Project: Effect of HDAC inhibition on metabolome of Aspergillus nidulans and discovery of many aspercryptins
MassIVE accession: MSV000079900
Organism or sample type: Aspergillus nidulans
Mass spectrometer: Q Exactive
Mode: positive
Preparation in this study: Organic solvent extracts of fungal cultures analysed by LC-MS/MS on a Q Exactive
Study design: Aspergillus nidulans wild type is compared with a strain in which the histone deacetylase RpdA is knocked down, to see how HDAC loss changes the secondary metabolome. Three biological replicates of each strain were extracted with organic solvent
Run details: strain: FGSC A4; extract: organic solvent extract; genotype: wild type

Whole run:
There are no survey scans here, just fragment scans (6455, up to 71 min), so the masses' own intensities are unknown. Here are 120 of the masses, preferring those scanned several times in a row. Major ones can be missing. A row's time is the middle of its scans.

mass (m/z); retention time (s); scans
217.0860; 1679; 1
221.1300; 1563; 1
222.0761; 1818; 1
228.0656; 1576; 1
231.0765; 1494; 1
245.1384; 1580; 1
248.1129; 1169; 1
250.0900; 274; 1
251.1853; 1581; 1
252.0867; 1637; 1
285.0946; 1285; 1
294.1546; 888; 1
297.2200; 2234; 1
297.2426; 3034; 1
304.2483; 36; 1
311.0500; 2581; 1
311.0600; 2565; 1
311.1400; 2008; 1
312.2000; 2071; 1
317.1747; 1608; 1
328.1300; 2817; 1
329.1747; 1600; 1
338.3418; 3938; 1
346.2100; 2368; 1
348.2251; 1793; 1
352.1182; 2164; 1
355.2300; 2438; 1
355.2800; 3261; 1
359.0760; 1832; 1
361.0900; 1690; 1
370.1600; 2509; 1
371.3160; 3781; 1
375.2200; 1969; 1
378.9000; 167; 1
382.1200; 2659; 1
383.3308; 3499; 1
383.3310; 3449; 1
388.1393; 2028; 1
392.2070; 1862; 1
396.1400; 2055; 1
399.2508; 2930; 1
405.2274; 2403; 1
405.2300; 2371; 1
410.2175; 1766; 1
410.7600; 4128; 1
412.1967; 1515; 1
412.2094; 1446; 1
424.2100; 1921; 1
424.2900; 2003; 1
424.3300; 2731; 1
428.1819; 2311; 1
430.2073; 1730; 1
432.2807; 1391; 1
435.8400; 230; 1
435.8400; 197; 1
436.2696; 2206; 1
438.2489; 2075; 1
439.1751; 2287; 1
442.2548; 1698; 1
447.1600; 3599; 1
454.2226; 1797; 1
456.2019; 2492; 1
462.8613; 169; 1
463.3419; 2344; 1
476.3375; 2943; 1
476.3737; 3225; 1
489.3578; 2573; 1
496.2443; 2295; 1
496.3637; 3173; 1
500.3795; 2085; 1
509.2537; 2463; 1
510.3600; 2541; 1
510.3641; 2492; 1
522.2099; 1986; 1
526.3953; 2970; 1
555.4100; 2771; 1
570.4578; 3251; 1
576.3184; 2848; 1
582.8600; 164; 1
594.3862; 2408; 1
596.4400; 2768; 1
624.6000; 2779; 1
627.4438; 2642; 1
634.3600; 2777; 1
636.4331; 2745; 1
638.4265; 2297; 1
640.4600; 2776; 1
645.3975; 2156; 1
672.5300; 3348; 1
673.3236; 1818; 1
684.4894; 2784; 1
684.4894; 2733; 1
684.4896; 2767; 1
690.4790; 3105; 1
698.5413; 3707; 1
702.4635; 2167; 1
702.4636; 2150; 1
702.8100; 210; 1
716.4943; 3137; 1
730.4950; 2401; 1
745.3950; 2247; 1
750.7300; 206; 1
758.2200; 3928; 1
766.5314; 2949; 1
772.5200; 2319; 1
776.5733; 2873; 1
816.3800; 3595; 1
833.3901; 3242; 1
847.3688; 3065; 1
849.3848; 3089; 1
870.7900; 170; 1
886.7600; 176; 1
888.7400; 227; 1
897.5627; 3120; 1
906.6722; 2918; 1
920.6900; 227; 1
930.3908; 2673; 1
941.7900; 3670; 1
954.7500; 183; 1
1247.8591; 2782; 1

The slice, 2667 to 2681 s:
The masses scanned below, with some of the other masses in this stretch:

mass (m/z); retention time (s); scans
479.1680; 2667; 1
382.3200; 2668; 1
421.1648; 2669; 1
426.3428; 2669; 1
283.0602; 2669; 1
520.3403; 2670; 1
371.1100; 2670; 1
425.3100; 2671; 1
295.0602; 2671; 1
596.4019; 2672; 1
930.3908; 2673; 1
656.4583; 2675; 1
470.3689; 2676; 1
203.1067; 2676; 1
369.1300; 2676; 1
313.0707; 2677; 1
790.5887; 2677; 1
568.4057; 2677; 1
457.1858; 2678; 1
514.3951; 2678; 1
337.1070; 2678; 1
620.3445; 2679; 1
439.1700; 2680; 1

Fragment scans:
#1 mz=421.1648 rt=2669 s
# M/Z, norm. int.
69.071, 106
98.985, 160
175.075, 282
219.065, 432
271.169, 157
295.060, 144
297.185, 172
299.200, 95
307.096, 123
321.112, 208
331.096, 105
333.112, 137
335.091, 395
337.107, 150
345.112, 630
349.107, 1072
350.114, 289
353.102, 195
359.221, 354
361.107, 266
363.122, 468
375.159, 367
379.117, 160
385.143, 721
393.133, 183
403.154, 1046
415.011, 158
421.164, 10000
Composition C25H25O6+; not identified further.
Assigned peaks:
421.164 C25H25O6+ precursor
403.154 C25H23O5+ loss of H2O
393.133 C23H21O6+ loss of C2H4
385.143 C25H21O4+ loss of 2 H2O
379.117 C22H19O6+ loss of C3H6
375.159 C24H23O4+ loss of CH2O2
363.122 C22H19O5+ loss of C3H6O
361.107 C22H17O5+ loss of C3H8O
353.102 C20H17O6+ loss of C5H8
350.114 C21H18O5+•
349.107 C21H17O5+ loss of C4H8O
345.112 C22H17O4+ loss of C3H8O2
337.107 C20H17O5+ loss of C5H8O
335.091 C20H15O5+ loss of C5H10O
333.112 C21H17O4+ loss of C4H8O2
331.096 C21H15O4+ loss of C4H10O2
321.112 C20H17O4+
307.096 C19H15O4+
295.060 C17H11O5+
219.065 C12H11O4+
175.075 C11H11O2+
69.071 C5H9+

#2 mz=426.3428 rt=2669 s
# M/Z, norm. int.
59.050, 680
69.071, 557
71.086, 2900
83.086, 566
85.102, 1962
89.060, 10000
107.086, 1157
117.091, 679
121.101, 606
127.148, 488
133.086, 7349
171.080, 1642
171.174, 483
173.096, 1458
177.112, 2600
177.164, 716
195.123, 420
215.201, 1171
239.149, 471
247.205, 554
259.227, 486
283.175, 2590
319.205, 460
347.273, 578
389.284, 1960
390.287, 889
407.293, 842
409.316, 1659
Ion C21H48NO7+, likely [M+NH4]+ of C21H44O7; structure open. Likely class: Organooxygen compounds.
Assigned peaks:
409.316 C21H45O7+ loss of NH3
283.175 C12H27O7+
239.149 C10H23O6+
215.201 C13H27O2+
195.123 C8H19O5+
177.164 C13H21+
177.112 C8H17O4+
173.096 C12H13O+
171.174 C11H23O+
133.086 C6H13O3+
127.148 C9H19+
121.101 C9H13+
117.091 C6H13O2+
107.086 C8H11+
89.060 C4H9O2+
85.102 C6H13+
83.086 C6H11+
71.086 C5H11+
69.071 C5H9+
59.050 C3H7O+

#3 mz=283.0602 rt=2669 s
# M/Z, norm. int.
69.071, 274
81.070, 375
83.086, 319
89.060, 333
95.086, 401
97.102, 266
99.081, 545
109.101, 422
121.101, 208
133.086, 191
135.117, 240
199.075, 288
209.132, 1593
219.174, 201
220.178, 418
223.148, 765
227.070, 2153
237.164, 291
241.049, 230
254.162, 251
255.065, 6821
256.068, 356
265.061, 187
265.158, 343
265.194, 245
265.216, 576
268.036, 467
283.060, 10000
Ion C16H11O5+, likely [M+H]+ of C16H10O5; structure open.
Assigned peaks:
283.060 C16H11O5+ precursor
255.065 C15H11O4+ loss of CO
227.070 C14H11O3+ loss of C2O2
199.075 C13H11O2+ loss of C3O3

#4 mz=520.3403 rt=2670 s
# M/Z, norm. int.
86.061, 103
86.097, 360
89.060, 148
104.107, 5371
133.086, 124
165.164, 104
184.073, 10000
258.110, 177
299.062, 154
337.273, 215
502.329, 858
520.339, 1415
LPC 18:2, C26H50NO7P, [M+H]+; lysophosphatidylcholine by its class-specific fragments. The chain is known only by its carbons and double bonds.
Assigned peaks:
520.339 C26H51NO7P+ precursor
502.329 C26H49NO6P+ loss of H2O
184.073 C5H15NO4P+
104.107 C5H14NO+

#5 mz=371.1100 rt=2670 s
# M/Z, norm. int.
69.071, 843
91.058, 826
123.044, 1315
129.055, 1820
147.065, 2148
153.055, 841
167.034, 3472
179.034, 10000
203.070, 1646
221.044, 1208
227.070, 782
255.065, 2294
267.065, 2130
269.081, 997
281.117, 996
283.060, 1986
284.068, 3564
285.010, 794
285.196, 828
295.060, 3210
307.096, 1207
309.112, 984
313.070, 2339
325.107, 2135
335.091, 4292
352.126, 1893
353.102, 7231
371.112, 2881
Candidate ion formulas, none certain: C18H20NaO7+ 0.71. Top candidate: [M+Na]+ of C18H20O7. Assuming C18H20NaO7+: fragment formulas: 353.102 C18H18NaO6+, 325.107 C17H18NaO5+, 309.112 C17H18NaO4+, 307.096 C17H16NaO4+, 269.081 C16H13O4+, 267.065 C16H11O4+, 255.065 C15H11O4+, 227.070 C14H11O3+, 221.044 C11H9O5+, 203.070 C12H11O3+, 179.034 C9H7O4+, 167.034 C8H7O4+, 153.055 C8H9O3+, 147.065 C6H11O4+, 129.055 C6H9O3+, 123.044 C7H7O2+, 69.071 C5H9+.

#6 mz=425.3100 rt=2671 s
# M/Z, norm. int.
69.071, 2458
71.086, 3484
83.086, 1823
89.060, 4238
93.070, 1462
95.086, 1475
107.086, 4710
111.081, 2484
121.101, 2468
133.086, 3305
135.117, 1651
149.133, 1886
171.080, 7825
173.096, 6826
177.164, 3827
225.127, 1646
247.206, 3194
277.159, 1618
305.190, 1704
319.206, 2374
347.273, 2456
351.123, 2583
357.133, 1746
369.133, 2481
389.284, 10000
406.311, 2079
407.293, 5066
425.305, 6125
Fragments with one fitting formula: 149.133 C11H17+, 135.117 C10H15+, 121.101 C9H13+, 111.081 C7H11O+, 107.086 C8H11+, 95.086 C7H11+, 93.070 C7H9+, 89.060 C4H9O2+, 83.086 C6H11+, 71.086 C5H11+, 69.071 C5H9+. Possible markers: 89.060 (polyethylene glycol unit).

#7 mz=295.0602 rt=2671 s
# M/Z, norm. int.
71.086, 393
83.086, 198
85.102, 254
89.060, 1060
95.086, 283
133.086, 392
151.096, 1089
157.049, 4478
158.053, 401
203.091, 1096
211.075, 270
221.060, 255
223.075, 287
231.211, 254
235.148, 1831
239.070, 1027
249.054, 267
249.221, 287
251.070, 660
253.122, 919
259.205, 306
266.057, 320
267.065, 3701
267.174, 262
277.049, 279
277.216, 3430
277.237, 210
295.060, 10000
Ion C17H11O5+, likely [M+H]+ of C17H10O5; structure open.

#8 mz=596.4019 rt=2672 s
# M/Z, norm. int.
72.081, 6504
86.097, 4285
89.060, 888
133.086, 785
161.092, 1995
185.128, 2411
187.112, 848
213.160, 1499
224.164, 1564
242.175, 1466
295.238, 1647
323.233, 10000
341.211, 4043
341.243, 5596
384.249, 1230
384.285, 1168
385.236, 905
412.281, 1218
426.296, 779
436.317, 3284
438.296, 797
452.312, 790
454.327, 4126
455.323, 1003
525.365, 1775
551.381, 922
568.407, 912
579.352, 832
Ion C30H54N5O7+, likely [M+H]+ of C30H53N5O7; structure open. Likely class: Peptidomimetics.
Assigned peaks:
568.407 C29H54N5O6+ loss of CO
551.381 C29H51N4O6+ loss of CH3NO
525.365 C27H49N4O6+ loss of C3H5NO
455.323 C23H43N4O5+
454.327 C24H44N3O5+
452.312 C24H42N3O5+
438.296 C23H40N3O5+
436.317 C24H42N3O4+
426.296 C22H40N3O5+
412.281 C21H38N3O5+
384.285 C20H38N3O4+
384.249 C19H34N3O5+
341.243 C18H33N2O4+
323.233 C18H31N2O3+
295.238 C17H31N2O2+
242.175 C13H24NO3+
224.164 C13H22NO2+
213.160 C11H21N2O2+
187.112 C13H15O+
185.128 C9H17N2O2+
161.092 C6H13N2O3+
86.097 C5H12N+
72.081 C4H10N+

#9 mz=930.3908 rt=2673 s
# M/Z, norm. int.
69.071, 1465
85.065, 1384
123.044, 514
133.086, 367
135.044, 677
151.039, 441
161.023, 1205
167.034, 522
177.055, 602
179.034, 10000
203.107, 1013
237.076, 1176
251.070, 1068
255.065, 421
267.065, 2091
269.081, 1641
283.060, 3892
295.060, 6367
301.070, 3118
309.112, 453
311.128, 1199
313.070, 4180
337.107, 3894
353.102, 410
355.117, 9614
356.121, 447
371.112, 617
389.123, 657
Fragments with one fitting formula: 85.065 C5H9O+, 69.071 C5H9+.

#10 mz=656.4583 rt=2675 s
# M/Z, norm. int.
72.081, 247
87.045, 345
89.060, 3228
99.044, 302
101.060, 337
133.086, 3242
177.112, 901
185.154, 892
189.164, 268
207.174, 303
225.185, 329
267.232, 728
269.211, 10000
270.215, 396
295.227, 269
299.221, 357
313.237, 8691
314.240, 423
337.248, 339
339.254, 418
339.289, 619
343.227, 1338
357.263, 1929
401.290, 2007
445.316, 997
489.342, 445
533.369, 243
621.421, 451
Ion C32H66NO12+, likely [M+NH4]+ of C32H62O12; structure open.
Candidates for C32H62O12 [M+NH4]+, with the chance of each:
0.16 O=C(O)CCCCCCCCCCCCCCC(=O)OCCOCCOCCOCCOCCOCCOCCOCCO (in silico)
0.84 none of these
Assigned peaks:
621.421 C32H61O11+ loss of H2O + NH3
357.263 C20H37O5+
343.227 C22H31O3+
339.289 C21H39O3+
339.254 C20H35O4+
313.237 C18H33O4+
269.211 C16H29O3+
267.232 C17H31O2+
185.154 C11H21O2+
177.112 C8H17O4+
133.086 C6H13O3+
89.060 C4H9O2+

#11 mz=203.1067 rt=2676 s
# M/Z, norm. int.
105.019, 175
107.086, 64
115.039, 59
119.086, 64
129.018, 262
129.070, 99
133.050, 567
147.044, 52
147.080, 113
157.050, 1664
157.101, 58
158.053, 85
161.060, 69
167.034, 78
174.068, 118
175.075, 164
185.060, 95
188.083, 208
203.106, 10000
Tentative composition C13H15O2+. Possibly formed in the source.

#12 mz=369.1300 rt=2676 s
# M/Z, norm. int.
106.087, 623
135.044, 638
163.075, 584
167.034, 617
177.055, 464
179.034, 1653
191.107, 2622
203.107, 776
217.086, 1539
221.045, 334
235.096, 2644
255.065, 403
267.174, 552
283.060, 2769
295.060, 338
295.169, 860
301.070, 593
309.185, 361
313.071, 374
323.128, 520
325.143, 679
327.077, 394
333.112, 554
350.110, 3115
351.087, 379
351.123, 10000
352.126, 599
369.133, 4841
Likely calcium adduct ion: CaC13H26N2O6Na+.

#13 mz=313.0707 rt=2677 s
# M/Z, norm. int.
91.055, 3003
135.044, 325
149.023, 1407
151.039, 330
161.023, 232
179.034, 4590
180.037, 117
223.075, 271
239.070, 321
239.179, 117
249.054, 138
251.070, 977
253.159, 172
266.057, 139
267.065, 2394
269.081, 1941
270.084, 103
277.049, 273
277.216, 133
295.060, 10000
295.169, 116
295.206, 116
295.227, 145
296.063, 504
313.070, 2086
Composition C17H13O6+; not identified further.
Assigned peaks:
313.070 C17H13O6+ precursor
295.060 C17H11O5+ loss of H2O
269.081 C16H13O4+ loss of CO2
267.065 C16H11O4+ loss of CH2O2
251.070 C16H11O3+ loss of CH2O3
179.034 C9H7O4+
149.023 C8H5O3+
91.055 C7H7+

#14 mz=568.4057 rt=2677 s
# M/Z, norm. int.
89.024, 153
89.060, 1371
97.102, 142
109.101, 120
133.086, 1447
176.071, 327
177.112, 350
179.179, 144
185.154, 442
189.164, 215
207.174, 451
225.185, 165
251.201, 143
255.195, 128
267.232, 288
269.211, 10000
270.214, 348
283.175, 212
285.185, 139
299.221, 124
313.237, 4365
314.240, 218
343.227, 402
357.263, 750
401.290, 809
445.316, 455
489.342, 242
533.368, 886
Tentative composition C28H58NO10+.
Assigned peaks:
533.368 C28H53O9+ loss of H2O + NH3
269.211 C16H29O3+
207.174 C14H23O+
185.154 C11H21O2+
133.086 C6H13O3+
89.060 C4H9O2+

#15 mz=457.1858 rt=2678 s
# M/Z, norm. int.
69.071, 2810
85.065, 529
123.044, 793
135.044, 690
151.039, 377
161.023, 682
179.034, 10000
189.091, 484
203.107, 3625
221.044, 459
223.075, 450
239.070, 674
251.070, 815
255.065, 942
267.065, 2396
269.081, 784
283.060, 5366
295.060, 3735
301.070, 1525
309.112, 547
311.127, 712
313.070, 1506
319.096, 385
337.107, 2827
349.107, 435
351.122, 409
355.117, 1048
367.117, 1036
Ion C25H29O8+, likely [M+H]+ of C25H28O8; structure open.
Assigned peaks:
367.117 C21H19O6+ loss of C4H10O2
355.117 C20H19O6+
351.122 C21H19O5+
337.107 C20H17O5+
313.070 C17H13O6+
311.127 C19H19O4+
309.112 C19H17O4+
301.070 C16H13O6+
295.060 C17H11O5+
283.060 C16H11O5+
269.081 C16H13O4+
267.065 C16H11O4+
255.065 C15H11O4+
251.070 C16H11O3+
239.070 C15H11O3+
223.075 C15H11O2+
221.044 C11H9O5+
203.107 C13H15O2+
189.091 C12H13O2+
179.034 C9H7O4+
161.023 C9H5O3+
135.044 C8H7O2+
123.044 C7H7O2+
85.065 C5H9O+
69.071 C5H9+

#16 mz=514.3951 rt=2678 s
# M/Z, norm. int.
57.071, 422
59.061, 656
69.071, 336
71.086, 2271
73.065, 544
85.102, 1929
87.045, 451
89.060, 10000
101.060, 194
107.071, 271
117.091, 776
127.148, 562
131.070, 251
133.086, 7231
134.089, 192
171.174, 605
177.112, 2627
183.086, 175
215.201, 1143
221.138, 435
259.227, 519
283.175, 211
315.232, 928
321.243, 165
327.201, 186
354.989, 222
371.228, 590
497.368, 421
Ion C25H56NO9+, likely [M+NH4]+ of C25H52O9; structure open. Likely class: Organooxygen compounds.
Candidates for C25H52O9 [M+NH4]+, with the chance of each:
0.46 CCCCCCCCCOCCOCCOCCOCCOCCOCCOCCOCCO
0.03 CC(C)CCCCCCOCCOCCOCCOCCOCCOCCOCCOCCO (in silico)
0.51 none of these
Assigned peaks:
497.368 C25H53O9+ loss of NH3
371.228 C16H35O9+
259.227 C15H31O3+
221.138 C10H21O5+
215.201 C13H27O2+
177.112 C8H17O4+
171.174 C11H23O+
133.086 C6H13O3+
127.148 C9H19+
117.091 C6H13O2+
89.060 C4H9O2+
87.045 C4H7O2+
85.102 C6H13+
73.065 C4H9O+
71.086 C5H11+
57.071 C4H9+

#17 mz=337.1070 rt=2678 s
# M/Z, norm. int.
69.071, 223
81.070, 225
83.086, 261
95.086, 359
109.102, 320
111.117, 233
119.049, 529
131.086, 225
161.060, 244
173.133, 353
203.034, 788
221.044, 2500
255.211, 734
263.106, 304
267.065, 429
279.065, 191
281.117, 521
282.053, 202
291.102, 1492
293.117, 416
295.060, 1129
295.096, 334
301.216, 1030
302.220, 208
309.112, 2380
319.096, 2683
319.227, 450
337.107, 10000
Composition C20H17O5+; not identified further.
Assigned peaks:
337.107 C20H17O5+ precursor
319.096 C20H15O4+ loss of H2O
309.112 C19H17O4+ loss of CO
295.096 C18H15O4+ loss of C2H2O
295.060 C17H11O5+ loss of C3H6
293.117 C19H17O3+ loss of CO2
291.102 C19H15O3+ loss of CH2O2
281.117 C18H17O3+ loss of C2O2
279.065 C17H11O4+ loss of C3H6O
267.065 C16H11O4+ loss of C4H6O
263.106 C18H15O2+ loss of C2H2O3
221.044 C11H9O5+
203.034 C11H7O4+
161.060 C10H9O2+
131.086 C10H11+
119.049 C8H7O+
81.070 C6H9+
69.071 C5H9+

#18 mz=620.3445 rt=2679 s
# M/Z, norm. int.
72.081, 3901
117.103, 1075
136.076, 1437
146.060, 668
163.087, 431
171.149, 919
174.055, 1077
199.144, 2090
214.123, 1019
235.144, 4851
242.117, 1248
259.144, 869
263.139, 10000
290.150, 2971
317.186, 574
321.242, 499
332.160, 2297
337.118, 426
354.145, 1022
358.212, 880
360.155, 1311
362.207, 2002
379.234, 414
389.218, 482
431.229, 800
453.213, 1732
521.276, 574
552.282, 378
Ion C34H46N5O6+, likely [M+H]+ of C34H45N5O6; structure open. Likely class: Carboxylic acids and derivatives.
Candidates for C34H45N5O6 [M+H]+, with the chance of each:
0.12 C=CC(C)(C)Nc1ccccc1C(=O)CC1NC(=O)C(C(C)C)NC(=O)C(C(C)C)NC(=O)C(Cc2ccc(O)cc2)NC1=O (in silico)
0.88 none of these
Assigned peaks:
521.276 C29H37N4O5+ loss of C5H9NO
453.213 C24H29N4O5+
431.229 C22H31N4O5+
389.218 C20H29N4O4+
379.234 C19H31N4O4+
362.207 C19H28N3O4+
360.155 C18H22N3O5+
358.212 C20H28N3O3+
354.145 C19H20N3O4+
332.160 C17H22N3O4+
321.242 C20H33O3+
317.186 C18H25N2O3+
290.150 C15H20N3O3+
263.139 C14H19N2O3+
259.144 C15H19N2O2+
242.117 C15H16NO2+
235.144 C13H19N2O2+
214.123 C14H16NO+
199.144 C10H19N2O2+
174.055 C10H8NO2+
171.149 C9H19N2O+
163.087 C9H11N2O+
146.060 C9H8NO+
136.076 C8H10NO+
117.103 C5H13N2O+
72.081 C4H10N+

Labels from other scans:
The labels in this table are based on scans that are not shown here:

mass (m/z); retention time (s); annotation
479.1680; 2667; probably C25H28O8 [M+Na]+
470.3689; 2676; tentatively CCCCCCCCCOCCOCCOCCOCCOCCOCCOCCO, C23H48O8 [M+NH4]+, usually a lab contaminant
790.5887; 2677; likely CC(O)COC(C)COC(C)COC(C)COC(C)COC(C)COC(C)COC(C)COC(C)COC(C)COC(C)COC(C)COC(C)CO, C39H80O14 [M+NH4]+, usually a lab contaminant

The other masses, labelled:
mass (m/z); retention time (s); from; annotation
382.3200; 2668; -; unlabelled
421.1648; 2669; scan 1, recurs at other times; C25H25O6+ (perhaps background, or a peak's tail)
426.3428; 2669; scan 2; probably C21H44O7 [M+NH4]+
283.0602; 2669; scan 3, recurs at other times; probably C16H10O5 [M+H]+ (perhaps background, or a peak's tail)
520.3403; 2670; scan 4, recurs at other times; LPC 18:2, C26H50NO7P [M+H]+ (perhaps background, or a peak's tail)
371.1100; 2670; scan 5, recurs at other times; unlabelled (perhaps background, or a peak's tail)
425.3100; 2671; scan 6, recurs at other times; unlabelled (perhaps background, or a peak's tail)
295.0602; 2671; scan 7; probably C17H10O5 [M+H]+
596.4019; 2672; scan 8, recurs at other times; probably C30H53N5O7 [M+H]+ (perhaps background, or a peak's tail)
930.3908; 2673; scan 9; unlabelled
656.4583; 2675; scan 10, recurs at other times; probably C32H62O12 [M+NH4]+ (perhaps background, or a peak's tail)
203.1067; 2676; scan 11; tentatively C13H15O2+
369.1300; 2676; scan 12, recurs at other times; probably a calcium adduct ion (perhaps background, or a peak's tail)
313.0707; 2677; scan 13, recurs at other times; C17H13O6+ (perhaps background, or a peak's tail)
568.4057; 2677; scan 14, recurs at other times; tentatively C28H58NO10+ (perhaps background, or a peak's tail)
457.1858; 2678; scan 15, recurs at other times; probably C25H28O8 [M+H]+ (perhaps background, or a peak's tail)
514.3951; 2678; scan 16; probably C25H52O9 [M+NH4]+
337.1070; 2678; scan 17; C20H17O5+
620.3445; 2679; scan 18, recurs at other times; probably C34H45N5O6 [M+H]+ (perhaps background, or a peak's tail)
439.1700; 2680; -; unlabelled